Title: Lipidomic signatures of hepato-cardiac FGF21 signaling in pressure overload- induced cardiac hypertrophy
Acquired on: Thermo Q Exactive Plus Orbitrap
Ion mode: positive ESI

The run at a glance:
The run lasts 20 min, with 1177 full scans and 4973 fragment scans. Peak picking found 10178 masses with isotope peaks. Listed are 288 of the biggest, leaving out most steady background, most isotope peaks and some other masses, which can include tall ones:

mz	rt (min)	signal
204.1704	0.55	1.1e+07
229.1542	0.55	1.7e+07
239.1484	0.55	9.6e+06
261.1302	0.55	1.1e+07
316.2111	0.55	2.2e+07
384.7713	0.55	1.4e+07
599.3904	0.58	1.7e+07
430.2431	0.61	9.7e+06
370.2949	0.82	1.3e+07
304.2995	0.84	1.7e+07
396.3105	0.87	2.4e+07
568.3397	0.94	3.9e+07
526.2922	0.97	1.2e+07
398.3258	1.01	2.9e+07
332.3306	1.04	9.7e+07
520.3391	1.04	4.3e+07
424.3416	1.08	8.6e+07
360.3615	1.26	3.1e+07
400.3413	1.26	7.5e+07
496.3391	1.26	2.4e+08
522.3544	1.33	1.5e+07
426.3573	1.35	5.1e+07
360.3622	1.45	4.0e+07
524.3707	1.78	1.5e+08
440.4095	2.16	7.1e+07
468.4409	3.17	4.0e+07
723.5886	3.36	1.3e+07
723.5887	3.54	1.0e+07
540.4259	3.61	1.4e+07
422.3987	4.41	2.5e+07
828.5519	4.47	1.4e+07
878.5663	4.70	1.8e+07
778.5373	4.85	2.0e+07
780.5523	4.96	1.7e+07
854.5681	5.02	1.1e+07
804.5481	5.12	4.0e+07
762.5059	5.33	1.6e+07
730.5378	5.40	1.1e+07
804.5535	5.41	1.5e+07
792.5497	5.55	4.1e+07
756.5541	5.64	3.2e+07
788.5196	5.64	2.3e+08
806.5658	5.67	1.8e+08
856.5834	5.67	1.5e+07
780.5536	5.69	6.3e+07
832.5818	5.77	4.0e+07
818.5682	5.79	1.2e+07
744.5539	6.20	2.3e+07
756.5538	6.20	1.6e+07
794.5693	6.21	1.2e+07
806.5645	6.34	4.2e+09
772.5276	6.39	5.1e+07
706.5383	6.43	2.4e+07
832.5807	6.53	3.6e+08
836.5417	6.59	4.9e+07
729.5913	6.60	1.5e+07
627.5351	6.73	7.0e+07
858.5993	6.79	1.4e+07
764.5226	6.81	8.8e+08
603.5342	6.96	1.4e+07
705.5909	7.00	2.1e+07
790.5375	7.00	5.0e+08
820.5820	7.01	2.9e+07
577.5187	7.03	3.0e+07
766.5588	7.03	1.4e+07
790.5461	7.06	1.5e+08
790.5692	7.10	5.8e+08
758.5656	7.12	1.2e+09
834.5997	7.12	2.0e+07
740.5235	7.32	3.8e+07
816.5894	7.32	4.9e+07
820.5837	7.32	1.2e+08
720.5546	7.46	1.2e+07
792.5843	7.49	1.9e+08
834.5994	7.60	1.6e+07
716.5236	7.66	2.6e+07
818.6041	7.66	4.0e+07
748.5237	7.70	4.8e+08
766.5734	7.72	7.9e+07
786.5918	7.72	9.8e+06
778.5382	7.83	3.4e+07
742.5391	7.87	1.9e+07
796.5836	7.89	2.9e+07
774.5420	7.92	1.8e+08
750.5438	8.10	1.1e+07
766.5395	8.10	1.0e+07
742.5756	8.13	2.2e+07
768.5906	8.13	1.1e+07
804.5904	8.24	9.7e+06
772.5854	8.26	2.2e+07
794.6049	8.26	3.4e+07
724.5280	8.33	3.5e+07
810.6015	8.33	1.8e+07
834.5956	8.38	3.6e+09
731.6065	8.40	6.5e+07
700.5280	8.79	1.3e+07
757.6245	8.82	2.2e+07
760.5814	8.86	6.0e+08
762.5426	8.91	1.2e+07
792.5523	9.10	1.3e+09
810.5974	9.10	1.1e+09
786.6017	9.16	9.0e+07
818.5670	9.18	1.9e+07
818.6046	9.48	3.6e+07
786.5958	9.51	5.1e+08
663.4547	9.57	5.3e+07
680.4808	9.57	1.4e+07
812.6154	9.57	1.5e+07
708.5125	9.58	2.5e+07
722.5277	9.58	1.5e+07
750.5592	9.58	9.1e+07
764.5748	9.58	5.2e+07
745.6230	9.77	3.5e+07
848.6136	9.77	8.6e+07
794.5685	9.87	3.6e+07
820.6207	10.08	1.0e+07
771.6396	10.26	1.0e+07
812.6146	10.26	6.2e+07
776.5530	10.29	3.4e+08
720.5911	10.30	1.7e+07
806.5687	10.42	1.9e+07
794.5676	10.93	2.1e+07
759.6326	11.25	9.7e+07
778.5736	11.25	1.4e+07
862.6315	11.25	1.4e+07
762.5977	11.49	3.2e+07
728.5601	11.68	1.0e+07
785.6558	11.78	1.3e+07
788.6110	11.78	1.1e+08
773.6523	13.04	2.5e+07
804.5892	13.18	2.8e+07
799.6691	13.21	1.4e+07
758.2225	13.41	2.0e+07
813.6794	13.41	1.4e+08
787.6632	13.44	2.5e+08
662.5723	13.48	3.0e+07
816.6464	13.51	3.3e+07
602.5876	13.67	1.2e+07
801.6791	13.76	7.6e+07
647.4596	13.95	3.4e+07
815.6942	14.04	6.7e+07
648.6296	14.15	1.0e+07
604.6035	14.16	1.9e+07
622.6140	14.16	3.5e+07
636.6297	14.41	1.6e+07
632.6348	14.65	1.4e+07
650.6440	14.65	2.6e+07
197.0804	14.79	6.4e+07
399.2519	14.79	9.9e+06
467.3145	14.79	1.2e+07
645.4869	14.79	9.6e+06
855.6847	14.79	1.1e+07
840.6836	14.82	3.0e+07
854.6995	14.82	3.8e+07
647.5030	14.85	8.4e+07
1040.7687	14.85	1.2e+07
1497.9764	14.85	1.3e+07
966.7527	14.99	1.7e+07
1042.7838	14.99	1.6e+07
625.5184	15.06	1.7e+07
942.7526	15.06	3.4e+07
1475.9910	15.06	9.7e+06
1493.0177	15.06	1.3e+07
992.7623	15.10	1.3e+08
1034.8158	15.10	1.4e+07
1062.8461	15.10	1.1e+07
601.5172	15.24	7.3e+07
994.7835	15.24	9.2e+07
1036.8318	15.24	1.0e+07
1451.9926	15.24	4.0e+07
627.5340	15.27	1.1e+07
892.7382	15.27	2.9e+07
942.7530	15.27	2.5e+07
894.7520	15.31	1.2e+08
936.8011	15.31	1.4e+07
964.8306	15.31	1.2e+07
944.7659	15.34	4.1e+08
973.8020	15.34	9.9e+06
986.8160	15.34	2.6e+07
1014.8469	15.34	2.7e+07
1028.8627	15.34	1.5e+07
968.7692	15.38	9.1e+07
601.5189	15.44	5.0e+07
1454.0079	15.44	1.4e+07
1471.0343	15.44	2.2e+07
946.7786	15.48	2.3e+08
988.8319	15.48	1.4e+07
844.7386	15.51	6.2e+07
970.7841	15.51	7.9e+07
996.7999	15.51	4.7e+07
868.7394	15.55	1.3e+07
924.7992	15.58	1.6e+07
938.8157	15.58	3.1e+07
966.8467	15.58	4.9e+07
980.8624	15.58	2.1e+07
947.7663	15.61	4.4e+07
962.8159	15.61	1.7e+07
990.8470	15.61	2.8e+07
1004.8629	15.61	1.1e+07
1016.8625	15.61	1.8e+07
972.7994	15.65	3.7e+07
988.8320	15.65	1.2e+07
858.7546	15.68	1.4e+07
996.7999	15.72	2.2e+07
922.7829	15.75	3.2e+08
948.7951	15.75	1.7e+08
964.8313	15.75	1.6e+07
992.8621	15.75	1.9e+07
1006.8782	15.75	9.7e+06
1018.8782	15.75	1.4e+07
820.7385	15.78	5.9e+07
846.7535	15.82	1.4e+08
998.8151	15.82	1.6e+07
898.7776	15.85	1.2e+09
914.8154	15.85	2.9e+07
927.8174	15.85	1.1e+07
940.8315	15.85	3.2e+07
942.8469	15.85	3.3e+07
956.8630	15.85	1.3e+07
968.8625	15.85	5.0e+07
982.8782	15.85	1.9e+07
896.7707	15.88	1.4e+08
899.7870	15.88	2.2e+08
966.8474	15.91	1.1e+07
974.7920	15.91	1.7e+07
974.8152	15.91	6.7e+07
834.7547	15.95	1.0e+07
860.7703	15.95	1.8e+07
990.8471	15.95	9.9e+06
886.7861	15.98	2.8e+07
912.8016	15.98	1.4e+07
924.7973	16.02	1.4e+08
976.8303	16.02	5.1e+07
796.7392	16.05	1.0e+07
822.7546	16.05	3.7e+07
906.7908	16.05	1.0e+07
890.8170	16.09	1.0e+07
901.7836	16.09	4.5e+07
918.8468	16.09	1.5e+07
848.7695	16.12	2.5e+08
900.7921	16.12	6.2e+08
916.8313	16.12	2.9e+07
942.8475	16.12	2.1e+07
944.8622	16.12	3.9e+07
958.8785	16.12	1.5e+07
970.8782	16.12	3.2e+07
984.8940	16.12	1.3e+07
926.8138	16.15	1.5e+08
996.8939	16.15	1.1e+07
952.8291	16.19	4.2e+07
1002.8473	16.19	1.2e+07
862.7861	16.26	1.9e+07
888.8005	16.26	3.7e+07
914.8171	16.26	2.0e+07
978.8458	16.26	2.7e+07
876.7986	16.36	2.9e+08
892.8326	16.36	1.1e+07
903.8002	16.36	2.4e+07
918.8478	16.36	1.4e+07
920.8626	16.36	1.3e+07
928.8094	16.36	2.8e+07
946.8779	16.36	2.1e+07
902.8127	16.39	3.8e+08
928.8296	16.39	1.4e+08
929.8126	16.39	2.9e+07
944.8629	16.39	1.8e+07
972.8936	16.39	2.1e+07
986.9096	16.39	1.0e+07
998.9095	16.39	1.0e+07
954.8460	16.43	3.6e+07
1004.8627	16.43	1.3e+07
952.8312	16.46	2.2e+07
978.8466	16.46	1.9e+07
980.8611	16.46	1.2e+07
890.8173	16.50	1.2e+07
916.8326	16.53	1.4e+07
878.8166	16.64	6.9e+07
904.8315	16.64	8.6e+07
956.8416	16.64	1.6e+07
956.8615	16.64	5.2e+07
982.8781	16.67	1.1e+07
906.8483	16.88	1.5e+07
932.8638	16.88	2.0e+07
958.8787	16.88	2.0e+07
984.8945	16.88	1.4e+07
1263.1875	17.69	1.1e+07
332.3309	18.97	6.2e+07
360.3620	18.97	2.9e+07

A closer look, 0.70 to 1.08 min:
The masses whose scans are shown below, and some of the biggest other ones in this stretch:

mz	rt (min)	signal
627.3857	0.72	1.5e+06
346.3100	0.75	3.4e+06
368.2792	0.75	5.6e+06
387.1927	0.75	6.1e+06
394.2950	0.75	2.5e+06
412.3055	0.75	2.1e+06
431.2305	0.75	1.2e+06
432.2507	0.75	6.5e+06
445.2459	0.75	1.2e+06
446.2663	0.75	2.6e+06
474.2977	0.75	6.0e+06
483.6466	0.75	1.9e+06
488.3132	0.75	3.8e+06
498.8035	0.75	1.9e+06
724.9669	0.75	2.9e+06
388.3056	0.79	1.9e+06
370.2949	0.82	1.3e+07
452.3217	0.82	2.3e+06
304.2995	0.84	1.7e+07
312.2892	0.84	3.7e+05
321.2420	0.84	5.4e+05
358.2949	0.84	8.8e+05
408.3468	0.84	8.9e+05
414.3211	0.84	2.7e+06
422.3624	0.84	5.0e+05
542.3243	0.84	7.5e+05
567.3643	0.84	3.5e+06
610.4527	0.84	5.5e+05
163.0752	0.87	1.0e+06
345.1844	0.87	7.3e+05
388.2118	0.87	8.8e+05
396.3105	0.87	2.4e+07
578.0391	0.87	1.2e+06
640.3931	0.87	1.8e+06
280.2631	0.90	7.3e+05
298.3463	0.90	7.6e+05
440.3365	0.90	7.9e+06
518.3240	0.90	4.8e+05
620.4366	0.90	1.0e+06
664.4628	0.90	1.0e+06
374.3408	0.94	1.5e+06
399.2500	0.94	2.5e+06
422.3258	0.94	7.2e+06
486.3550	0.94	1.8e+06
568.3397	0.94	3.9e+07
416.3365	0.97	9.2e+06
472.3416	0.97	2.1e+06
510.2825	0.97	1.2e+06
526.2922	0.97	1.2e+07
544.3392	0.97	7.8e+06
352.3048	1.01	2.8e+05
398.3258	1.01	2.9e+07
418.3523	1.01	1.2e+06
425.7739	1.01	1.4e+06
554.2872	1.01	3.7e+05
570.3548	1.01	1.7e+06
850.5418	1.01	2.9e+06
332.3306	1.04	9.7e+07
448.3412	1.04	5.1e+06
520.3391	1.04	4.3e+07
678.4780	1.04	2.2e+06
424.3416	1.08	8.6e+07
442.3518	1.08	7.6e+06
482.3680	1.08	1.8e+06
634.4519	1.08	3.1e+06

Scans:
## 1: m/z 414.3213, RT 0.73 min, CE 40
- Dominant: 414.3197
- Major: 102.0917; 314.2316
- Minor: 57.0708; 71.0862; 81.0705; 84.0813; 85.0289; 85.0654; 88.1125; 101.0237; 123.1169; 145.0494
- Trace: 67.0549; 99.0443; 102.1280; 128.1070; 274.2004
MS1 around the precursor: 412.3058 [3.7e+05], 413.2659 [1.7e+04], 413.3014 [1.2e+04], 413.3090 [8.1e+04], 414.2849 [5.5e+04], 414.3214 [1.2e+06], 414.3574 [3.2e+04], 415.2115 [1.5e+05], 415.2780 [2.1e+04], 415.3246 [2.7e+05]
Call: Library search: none. Formula: undetermined. By mass alone: 123.1169 C9H15+, 102.1280 C6H16N+, 101.0237 C4H5O3+, 88.1125 C5H14N+, 85.0654 C5H9O+, 85.0289 C4H5O2+, 84.0813 C5H10N+, 81.0705 C6H9+, 71.0862 C5H11+, 67.0549 C5H7+, 57.0708 C4H9+.

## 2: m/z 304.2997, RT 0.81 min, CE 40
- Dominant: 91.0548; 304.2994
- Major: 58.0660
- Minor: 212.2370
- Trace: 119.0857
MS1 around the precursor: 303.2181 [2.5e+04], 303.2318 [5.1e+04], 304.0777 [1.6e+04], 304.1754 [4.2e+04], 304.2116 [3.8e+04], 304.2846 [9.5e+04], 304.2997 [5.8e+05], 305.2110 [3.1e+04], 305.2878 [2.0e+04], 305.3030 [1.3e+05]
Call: Ion formula C21H38N+; adduct and structure open. Confidence 1.00.
Fragment ions:
- 58.0660 = C3H8N+
- 91.0548 = C7H7+
- 212.2370 = C14H30N+ (loss of C7H8)
- 304.2994 = precursor

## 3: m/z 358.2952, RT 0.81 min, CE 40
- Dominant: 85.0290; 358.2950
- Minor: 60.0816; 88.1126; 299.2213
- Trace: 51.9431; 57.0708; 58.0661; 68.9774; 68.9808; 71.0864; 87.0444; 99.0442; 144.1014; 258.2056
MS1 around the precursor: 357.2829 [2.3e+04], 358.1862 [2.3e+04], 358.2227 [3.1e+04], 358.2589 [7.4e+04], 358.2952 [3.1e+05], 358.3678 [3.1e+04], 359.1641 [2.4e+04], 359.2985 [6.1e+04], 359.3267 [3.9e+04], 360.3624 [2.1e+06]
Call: acylcarnitine; CAR 13:0; C20H39NO4; [M+H]+. The spectrum gives chain length, not branching or attachment site.
Fragment ions:
- 60.0816 = C3H10N+
- 85.0290 = C4H5O2+
- 88.1126 = C5H14N+
- 299.2213 = C17H31O4+ (loss of C3H9N)
- 358.2950 = precursor

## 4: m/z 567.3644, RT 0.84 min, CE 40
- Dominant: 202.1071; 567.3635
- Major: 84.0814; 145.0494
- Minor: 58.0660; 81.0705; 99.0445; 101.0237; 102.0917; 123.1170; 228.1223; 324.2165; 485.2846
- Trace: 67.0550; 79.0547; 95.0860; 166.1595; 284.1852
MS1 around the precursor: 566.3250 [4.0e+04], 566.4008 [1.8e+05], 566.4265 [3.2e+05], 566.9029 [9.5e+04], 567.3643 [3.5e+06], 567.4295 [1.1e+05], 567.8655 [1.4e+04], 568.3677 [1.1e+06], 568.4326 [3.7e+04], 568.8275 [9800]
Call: C30H51N2O8+; most likely C30H50N2O8 as [M+H]+. No structure assigned. Confidence 0.87.
Fragment ions:
- 58.0660 = C3H8N+
- 67.0550 = C5H7+
- 81.0705 = C6H9+
- 84.0814 = C5H10N+
- 95.0860 = C7H11+
- 99.0445 = C5H7O2+
- 101.0237 = C4H5O3+
- 102.0917 = C5H12NO+
- 123.1170 = C9H15+
- 145.0494 = C6H9O4+
- 202.1071 = C9H16NO4+
- 324.2165 = C18H30NO4+
- 485.2846 = C24H41N2O8+ (loss of C6H10)
- 567.3635 = precursor

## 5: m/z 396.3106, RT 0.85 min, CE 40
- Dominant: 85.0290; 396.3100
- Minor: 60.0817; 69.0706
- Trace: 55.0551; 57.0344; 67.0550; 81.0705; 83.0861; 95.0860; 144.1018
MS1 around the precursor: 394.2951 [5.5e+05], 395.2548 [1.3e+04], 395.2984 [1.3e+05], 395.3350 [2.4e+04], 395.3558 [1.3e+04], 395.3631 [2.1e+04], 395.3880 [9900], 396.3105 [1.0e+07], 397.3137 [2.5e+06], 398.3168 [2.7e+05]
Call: [M+H]+ of CAR 16:2, C23H41NO4 (rule-based lipid annotation).
Fragment ions:
- 60.0817 = C3H10N+
- 69.0706 = C5H9+
- 81.0705 = C6H9+
- 85.0290 = C4H5O2+
- 396.3100 = precursor

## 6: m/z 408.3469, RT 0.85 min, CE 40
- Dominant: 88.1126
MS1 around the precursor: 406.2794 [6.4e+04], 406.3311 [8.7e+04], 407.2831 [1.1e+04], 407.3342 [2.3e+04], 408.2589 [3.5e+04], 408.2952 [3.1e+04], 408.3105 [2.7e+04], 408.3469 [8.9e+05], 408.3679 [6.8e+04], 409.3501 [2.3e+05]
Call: Best ion formula, uncertain: C25H46NO3+. Confidence 0.77.
Fragment ions:
- 88.1126 = C5H14N+

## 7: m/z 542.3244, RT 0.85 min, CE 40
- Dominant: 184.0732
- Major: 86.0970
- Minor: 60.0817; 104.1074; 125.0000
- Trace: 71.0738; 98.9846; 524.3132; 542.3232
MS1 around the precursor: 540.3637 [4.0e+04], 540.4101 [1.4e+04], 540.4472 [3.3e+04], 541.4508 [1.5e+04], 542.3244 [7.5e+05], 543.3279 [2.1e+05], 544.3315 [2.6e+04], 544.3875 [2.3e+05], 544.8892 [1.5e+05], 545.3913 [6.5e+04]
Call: Level 3: LPC 20:5 | C28H48NO7P | [M+H]+.
Fragment ions:
- 60.0817 = C3H10N+
- 86.0970 = C5H12N+
- 104.1074 = C5H14NO+
- 125.0000 = C2H6O4P+
- 184.0732 = C5H15NO4P+
- 542.3232 = precursor

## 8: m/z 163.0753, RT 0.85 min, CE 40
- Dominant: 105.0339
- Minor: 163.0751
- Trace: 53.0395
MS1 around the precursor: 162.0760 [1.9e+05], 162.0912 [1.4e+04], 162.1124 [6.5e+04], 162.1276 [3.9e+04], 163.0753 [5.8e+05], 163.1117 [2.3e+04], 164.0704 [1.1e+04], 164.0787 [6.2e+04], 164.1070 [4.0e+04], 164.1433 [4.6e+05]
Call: C10H11O2+; most likely C10H10O2 as [M+H]+. No structure assigned. Confidence 0.82.
Possible structures for C10H10O2 [M+H]+ (probability):
- Benzoylacetone, CC(=O)CC(=O)c1ccccc1 (0.33)
- Allyl benzoate, C=CCOC(=O)c1ccccc1 (0.19)
- 1-(7-methoxycyclohepta-1,3,4,6-tetraen-1-yl)ethanone, COC1=CC=C=CC=C1C(C)=O (0.08)
- not listed (0.40)
Fragment ions:
- 105.0339 = C7H5O+ (loss of C3H6O)
- 163.0751 = precursor

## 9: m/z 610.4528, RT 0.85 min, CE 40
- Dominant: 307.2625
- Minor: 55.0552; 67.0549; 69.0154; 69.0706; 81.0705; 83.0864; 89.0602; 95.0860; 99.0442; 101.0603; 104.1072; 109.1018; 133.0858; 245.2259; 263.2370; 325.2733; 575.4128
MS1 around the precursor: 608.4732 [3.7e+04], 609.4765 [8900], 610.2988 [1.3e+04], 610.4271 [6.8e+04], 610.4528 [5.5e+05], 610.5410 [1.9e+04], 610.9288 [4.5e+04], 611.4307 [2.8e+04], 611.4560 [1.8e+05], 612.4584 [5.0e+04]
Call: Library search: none. Formula: undetermined. By mass alone: 109.1018 C8H13+, 104.1072 C5H14NO+, 101.0603 C5H9O2+, 95.0860 C7H11+, 89.0602 C4H9O2+, 83.0864 C6H11+, 81.0705 C6H9+, 69.0706 C5H9+, 67.0549 C5H7+, 55.0552 C4H7+.

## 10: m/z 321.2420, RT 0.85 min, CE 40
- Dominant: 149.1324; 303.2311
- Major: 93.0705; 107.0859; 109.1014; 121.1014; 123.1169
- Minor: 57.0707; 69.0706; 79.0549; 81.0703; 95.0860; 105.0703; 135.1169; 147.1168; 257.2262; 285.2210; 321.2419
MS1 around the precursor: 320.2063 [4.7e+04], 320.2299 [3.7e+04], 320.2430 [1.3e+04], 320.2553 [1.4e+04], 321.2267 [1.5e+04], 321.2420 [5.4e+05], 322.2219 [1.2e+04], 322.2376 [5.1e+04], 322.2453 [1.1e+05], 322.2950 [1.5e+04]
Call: C20H33O3+; most likely C20H32O3 as [M+H]+. No structure assigned. Confidence 0.83.
Fragment ions:
- 57.0707 = C4H9+
- 69.0706 = C5H9+
- 79.0549 = C6H7+
- 81.0703 = C6H9+
- 93.0705 = C7H9+
- 95.0860 = C7H11+
- 105.0703 = C8H9+
- 107.0859 = C8H11+
- 109.1014 = C8H13+
- 121.1014 = C9H13+
- 123.1169 = C9H15+
- 135.1169 = C10H15+
- 147.1168 = C11H15+
- 149.1324 = C11H17+
- 257.2262 = C19H29+ (loss of CH2O2 + H2O)
- 285.2210 = C20H29O+ (loss of 2 H2O)
- 303.2311 = C20H31O2+ (loss of H2O)
- 321.2419 = precursor

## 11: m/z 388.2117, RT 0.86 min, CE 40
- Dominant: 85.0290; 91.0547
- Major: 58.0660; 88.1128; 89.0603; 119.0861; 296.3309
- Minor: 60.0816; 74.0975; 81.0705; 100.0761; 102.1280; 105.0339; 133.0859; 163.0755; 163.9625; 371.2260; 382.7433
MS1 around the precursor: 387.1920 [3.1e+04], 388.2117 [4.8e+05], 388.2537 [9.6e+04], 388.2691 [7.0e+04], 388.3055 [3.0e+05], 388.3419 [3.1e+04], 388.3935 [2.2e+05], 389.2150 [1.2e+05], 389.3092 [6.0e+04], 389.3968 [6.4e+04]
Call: Best ion formula, uncertain: C22H30NO5+. The call may need more than this one scan. Confidence 0.77. The spectrum may be mixed.
Fragment ions:
- 81.0705 = C6H9+
- 85.0290 = C4H5O2+
- 91.0547 = C7H7+
- 105.0339 = C7H5O+
- 119.0861 = C9H11+
- 163.0755 = C10H11O2+

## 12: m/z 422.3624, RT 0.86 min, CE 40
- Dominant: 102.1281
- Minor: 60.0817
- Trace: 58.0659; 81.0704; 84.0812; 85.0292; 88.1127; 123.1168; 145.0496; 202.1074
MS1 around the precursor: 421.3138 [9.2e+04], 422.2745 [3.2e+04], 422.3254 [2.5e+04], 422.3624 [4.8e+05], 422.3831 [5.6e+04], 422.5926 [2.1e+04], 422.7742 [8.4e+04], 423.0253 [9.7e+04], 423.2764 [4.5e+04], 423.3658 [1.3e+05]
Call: Ion formula C26H48NO3+; adduct and structure open. Confidence 0.98. Class: Fatty Acyls. A better scan would help confirm this.
Possible structures for C26H48NO3 [M]+ (probability):
- CCC=CCC=CCC=CCCCCCCCCCOC(CC(=O)O)C[N+](C)(C)C (in silico) (0.12)
- not listed (0.88)
Fragment ions:
- 60.0817 = C3H10N+
- 102.1281 = C6H16N+

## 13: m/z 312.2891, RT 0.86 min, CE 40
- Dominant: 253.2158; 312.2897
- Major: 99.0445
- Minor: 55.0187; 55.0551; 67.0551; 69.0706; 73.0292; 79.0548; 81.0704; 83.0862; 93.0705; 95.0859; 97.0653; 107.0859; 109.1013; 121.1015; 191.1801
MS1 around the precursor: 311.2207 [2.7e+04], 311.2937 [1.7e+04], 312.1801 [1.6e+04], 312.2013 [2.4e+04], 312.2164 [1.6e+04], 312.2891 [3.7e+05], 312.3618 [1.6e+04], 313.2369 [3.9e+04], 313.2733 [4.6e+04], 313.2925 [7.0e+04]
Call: C19H38NO2+; most likely C19H38NO2 as [M]+. No structure assigned. Confidence 0.92. Class: Organonitrogen compounds.
Fragment ions:
- 55.0187 = C3H3O+
- 55.0551 = C4H7+
- 67.0551 = C5H7+
- 69.0706 = C5H9+
- 73.0292 = C3H5O2+
- 79.0548 = C6H7+
- 81.0704 = C6H9+
- 83.0862 = C6H11+
- 93.0705 = C7H9+
- 95.0859 = C7H11+
- 97.0653 = C6H9O+
- 99.0445 = C5H7O2+
- 107.0859 = C8H11+
- 109.1013 = C8H13+
- 121.1015 = C9H13+
- 253.2158 = C16H29O2+ (loss of C3H9N)
- 312.2897 = precursor

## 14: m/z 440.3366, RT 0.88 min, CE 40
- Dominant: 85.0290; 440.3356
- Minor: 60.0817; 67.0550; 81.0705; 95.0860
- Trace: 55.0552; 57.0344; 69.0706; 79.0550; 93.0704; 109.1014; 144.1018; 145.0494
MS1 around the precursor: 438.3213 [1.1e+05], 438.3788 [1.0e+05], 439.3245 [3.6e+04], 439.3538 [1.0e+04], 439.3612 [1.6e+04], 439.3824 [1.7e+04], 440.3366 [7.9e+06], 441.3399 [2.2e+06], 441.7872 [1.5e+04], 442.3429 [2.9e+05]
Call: Level 3: CAR 18:2;O | C25H45NO5 | [M+H]+.
Fragment ions:
- 60.0817 = C3H10N+
- 67.0550 = C5H7+
- 81.0705 = C6H9+
- 85.0290 = C4H5O2+
- 95.0860 = C7H11+
- 144.1018 = C7H14NO2+
- 440.3356 = precursor

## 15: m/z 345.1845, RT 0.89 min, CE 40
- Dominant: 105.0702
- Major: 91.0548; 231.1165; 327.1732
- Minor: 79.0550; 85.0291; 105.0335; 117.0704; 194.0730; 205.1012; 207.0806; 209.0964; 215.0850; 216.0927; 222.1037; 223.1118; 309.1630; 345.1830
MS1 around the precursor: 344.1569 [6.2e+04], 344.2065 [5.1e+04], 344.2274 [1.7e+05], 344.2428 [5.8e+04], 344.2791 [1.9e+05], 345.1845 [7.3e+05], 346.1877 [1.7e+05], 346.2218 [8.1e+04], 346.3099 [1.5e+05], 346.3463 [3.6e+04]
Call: C24H25O2+; most likely C24H24O2 as [M+H]+. No structure assigned. Confidence 0.94.
Fragment ions:
- 79.0550 = C6H7+
- 85.0291 = C4H5O2+
- 91.0548 = C7H7+
- 105.0335 = C7H5O+
- 105.0702 = C8H9+
- 117.0704 = C9H9+
- 194.0730 = C14H10O+•
- 205.1012 = C16H13+
- 207.0806 = C15H11O+
- 209.0964 = C15H13O+
- 215.0850 = C17H11+
- 222.1037 = C16H14O+•
- 223.1118 = C16H15O+
- 231.1165 = C18H15+
- 309.1630 = C24H21+ (loss of 2 H2O)
- 345.1830 = precursor

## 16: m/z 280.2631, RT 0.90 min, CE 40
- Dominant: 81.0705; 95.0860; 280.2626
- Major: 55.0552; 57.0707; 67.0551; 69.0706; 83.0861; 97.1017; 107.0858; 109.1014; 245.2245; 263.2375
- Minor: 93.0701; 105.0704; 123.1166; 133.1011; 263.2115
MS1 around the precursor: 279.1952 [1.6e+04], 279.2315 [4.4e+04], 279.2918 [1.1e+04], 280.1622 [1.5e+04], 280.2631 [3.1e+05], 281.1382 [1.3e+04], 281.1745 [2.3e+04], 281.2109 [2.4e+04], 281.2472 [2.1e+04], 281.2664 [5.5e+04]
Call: Ion formula C18H34NO+; adduct and structure open. Confidence 1.00.
Fragment ions:
- 55.0552 = C4H7+
- 57.0707 = C4H9+
- 67.0551 = C5H7+
- 69.0706 = C5H9+
- 81.0705 = C6H9+
- 83.0861 = C6H11+
- 93.0701 = C7H9+
- 95.0860 = C7H11+
- 97.1017 = C7H13+
- 105.0704 = C8H9+
- 107.0858 = C8H11+
- 109.1014 = C8H13+
- 123.1166 = C9H15+
- 133.1011 = C10H13+
- 263.2375 = C18H31O+ (loss of NH3)
- 280.2626 = precursor

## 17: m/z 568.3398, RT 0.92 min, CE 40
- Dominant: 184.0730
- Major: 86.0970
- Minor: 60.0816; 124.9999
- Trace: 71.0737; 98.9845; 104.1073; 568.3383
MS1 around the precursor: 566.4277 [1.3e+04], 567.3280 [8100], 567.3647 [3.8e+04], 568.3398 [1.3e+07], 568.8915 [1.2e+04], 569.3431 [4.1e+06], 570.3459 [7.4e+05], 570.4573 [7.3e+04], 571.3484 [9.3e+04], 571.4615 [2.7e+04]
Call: Fragments are those of a lysophosphatidylcholine. Mass fits LPC 22:6, C30H50NO7P, as [M+H]+.
Fragment ions:
- 60.0816 = C3H10N+
- 86.0970 = C5H12N+
- 124.9999 = C2H6O4P+
- 184.0730 = C5H15NO4P+
- 568.3383 = precursor

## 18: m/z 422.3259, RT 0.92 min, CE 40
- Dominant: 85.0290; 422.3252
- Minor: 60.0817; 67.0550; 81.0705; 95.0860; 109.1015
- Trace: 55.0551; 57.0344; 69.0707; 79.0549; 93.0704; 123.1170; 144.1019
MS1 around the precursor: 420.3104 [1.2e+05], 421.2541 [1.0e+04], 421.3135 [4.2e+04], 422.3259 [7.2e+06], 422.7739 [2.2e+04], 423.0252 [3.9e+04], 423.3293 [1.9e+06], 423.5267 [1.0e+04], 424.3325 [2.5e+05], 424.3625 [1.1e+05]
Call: [M+H]+ of CAR 18:3, C25H43NO4 (rule-based lipid annotation).
Fragment ions:
- 60.0817 = C3H10N+
- 67.0550 = C5H7+
- 81.0705 = C6H9+
- 85.0290 = C4H5O2+
- 95.0860 = C7H11+
- 109.1015 = C8H13+
- 144.1019 = C7H14NO2+
- 422.3252 = precursor

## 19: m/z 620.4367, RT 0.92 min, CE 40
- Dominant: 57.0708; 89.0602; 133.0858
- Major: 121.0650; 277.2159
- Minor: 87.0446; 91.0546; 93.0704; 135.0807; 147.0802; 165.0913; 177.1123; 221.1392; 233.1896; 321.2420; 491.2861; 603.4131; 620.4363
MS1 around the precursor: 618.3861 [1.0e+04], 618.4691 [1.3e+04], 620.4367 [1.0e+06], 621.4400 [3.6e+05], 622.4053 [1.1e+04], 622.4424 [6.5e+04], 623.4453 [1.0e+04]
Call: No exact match. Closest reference: Nonoxynol-9, CCCCCCCCCc1ccc(OCCOCCOCCOCCOCCOCCOCCOCCOCCO)cc1 ([M+NH4]+ 634.4525), shifted by -14.0157 (-CH2). Likely C32H58O10, observed as [M+NH4]+. Likely change: one CH2 fewer (demethylated form or lower homolog). Treat the relationship as a lead only.
Fragment ions:
- 57.0708 = C4H9+
- 87.0446 = C4H7O2+
- 89.0602 = C4H9O2+
- 91.0546 = C7H7+
- 93.0704 = C7H9+
- 121.0650 = C8H9O+
- 133.0858 = C6H13O3+
- 135.0807 = C9H11O+
- 147.0802 = C10H11O+
- 165.0913 = C10H13O2+
- 177.1123 = C8H17O4+
- 221.1392 = C10H21O5+
- 233.1896 = C16H25O+
- 277.2159 = C18H29O2+
- 321.2420 = C20H33O3+
- 491.2861 = C24H43O10+
- 603.4131 = C32H59O10+ (loss of NH3)
- 620.4363 = precursor

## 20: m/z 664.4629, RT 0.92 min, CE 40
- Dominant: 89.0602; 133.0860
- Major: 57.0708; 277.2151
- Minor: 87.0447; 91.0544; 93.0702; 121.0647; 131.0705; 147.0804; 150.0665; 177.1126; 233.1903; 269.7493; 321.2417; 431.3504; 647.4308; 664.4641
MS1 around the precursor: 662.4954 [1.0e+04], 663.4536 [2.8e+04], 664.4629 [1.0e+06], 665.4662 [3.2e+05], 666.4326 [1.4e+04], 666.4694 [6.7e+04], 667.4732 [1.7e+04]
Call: Level 3: related to the [M+NH4]+ ion of Nonoxynol-9, CCCCCCCCCc1ccc(OCCOCCOCCOCCOCCOCCOCCOCCOCCO)cc1, with +CH2O (+30.0106 Da). That gives C34H62O11 ([M+NH4]+). The scaffold is a hypothesis.
Fragment ions:
- 57.0708 = C4H9+
- 87.0447 = C4H7O2+
- 89.0602 = C4H9O2+
- 91.0544 = C7H7+
- 93.0702 = C7H9+
- 121.0647 = C8H9O+
- 131.0705 = C6H11O3+
- 133.0860 = C6H13O3+
- 147.0804 = C10H11O+
- 177.1126 = C8H17O4+
- 321.2417 = C20H33O3+
- 664.4641 = precursor

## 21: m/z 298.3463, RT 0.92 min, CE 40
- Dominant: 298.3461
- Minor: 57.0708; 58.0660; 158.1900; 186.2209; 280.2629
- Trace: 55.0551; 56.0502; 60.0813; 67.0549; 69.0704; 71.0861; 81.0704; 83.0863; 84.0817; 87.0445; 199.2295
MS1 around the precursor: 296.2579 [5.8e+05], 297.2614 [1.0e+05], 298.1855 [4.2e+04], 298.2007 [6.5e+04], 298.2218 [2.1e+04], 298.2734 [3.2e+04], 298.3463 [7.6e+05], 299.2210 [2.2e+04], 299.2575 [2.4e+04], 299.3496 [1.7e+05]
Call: Ion formula C20H44N+; adduct and structure open. Confidence 0.97. Class: Organonitrogen compounds.
Fragment ions:
- 55.0551 = C4H7+
- 57.0708 = C4H9+
- 58.0660 = C3H8N+
- 60.0813 = C3H10N+
- 69.0704 = C5H9+
- 71.0861 = C5H11+
- 83.0863 = C6H11+
- 158.1900 = C10H24N+
- 298.3461 = precursor

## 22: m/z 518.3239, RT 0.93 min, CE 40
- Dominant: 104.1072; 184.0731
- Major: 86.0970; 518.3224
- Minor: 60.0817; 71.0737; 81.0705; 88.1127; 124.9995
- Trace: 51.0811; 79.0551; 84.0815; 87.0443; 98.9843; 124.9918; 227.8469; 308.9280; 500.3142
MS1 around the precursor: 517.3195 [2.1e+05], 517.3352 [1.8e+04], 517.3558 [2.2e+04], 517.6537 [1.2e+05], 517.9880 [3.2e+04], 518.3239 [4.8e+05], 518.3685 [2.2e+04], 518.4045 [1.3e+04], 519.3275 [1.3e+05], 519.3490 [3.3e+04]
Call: LPC 18:3, C26H48NO7P, [M+H]+; lysophosphatidylcholine by its class-specific fragments.
Fragment ions:
- 60.0817 = C3H10N+
- 81.0705 = C6H9+
- 86.0970 = C5H12N+
- 87.0443 = C4H7O2+
- 88.1127 = C5H14N+
- 104.1072 = C5H14NO+
- 124.9995 = C2H6O4P+
- 184.0731 = C5H15NO4P+
- 500.3142 = C26H47NO6P+ (loss of H2O)
- 518.3224 = precursor

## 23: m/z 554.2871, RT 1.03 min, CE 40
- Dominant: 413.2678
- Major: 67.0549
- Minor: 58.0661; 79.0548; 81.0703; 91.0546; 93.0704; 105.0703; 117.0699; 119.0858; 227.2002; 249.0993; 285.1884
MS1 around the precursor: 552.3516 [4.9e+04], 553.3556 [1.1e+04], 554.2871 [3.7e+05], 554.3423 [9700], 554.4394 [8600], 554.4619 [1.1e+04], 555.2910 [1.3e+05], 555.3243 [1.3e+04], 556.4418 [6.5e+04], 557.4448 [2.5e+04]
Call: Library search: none. Formula: undetermined. Precursor loses C2H8NO4P to 413.2678. By mass alone: 119.0858 C9H11+, 117.0699 C9H9+, 105.0703 C8H9+, 93.0704 C7H9+, 91.0546 C7H7+, 81.0703 C6H9+, 79.0548 C6H7+, 67.0549 C5H7+, 58.0661 C3H8N+.

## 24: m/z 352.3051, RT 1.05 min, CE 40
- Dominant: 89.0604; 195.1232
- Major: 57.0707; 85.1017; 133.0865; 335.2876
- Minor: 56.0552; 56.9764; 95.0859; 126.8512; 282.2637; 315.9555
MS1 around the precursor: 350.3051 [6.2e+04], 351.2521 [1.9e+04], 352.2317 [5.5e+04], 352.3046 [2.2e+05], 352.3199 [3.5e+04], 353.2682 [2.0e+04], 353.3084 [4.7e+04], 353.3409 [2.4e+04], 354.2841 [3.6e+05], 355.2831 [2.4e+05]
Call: C18H42NO5+; most likely C18H38O5 as [M+NH4]+. No structure assigned. Confidence 0.71.
Possible structures for C18H38O5 [M+NH4]+ (probability):
- 2-[2-[2-(2-decoxyethoxy)ethoxy]ethoxy]ethanol, CCCCCCCCCCOCCOCCOCCOCCO (0.49)
- not listed (0.51)
Fragment ions:
- 57.0707 = C4H9+
- 85.1017 = C6H13+
- 95.0859 = C7H11+
- 195.1232 = C8H19O5+

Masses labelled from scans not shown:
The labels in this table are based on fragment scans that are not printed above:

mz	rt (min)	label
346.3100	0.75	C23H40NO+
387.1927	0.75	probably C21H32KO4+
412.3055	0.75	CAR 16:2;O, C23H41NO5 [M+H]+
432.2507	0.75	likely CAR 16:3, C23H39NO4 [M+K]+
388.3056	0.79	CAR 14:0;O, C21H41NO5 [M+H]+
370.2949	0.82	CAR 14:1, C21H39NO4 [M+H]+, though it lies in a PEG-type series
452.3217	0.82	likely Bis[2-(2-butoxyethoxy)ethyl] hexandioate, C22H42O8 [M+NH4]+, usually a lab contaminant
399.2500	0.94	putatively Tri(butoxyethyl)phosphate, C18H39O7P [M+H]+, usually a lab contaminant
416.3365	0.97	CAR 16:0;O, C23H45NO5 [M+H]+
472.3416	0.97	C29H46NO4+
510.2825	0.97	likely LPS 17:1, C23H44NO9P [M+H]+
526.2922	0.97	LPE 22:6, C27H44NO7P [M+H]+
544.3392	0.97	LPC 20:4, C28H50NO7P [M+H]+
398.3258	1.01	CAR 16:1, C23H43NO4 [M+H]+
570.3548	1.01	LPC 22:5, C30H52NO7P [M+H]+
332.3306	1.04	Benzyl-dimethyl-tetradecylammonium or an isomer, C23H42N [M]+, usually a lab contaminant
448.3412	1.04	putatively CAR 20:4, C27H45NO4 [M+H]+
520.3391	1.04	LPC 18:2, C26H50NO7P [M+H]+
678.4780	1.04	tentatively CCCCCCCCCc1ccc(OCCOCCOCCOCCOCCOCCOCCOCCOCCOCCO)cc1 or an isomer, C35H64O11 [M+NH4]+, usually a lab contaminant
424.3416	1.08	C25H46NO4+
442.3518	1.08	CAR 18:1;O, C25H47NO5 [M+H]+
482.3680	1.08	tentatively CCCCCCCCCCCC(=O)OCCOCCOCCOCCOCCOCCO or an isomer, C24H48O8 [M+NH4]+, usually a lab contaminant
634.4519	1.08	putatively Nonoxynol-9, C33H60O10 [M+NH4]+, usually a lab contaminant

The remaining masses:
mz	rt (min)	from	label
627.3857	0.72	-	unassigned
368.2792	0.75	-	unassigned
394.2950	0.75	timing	probably [M+H]+ of the molecule that gives 432.2507 (likely CAR 16:3)
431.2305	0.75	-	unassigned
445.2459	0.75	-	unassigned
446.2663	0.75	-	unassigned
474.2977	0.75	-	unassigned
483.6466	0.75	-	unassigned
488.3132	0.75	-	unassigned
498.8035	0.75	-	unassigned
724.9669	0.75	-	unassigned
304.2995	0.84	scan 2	C21H38N+
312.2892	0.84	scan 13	probably C19H38NO2 [M]+
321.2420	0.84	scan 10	probably C20H32O3 [M+H]+
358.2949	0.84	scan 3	CAR 13:0, C20H39NO4 [M+H]+
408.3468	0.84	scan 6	tentatively C25H46NO3+
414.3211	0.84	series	likely a PEG-type polymer or detergent, one of a series 44.026 Da apart in neutral mass
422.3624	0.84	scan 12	probably C26H48NO3+
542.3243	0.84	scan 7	LPC 20:5, C28H48NO7P [M+H]+
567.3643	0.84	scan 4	probably C30H50N2O8 [M+H]+
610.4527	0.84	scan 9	unassigned
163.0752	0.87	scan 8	probably C10H10O2 [M+H]+
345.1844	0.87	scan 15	probably C24H24O2 [M+H]+
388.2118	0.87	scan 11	tentatively C22H30NO5+ (the spectrum may be mixed)
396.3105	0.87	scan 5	CAR 16:2, C23H41NO4 [M+H]+
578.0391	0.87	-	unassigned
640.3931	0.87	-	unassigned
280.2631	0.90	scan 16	C18H34NO+
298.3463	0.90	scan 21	C20H44N+
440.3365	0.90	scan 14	CAR 18:2;O, C25H45NO5 [M+H]+
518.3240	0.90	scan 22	LPC 18:3, C26H48NO7P [M+H]+
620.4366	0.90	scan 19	probably C32H58O10 [M+NH4]+
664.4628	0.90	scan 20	probably C34H62O11 [M+NH4]+
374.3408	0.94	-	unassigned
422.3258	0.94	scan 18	CAR 18:3, C25H43NO4 [M+H]+
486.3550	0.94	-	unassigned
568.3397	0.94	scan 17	LPC 22:6, C30H50NO7P [M+H]+
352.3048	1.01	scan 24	probably C18H38O5 [M+NH4]+
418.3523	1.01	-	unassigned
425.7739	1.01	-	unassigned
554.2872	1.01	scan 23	unassigned
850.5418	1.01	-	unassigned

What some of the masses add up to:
- At 0.75 min, 2 masses probably come from one molecule, likely CAR 16:3 (C23H39NO4): 432.2507 [M+K]+ and 394.2950 [M+H]+.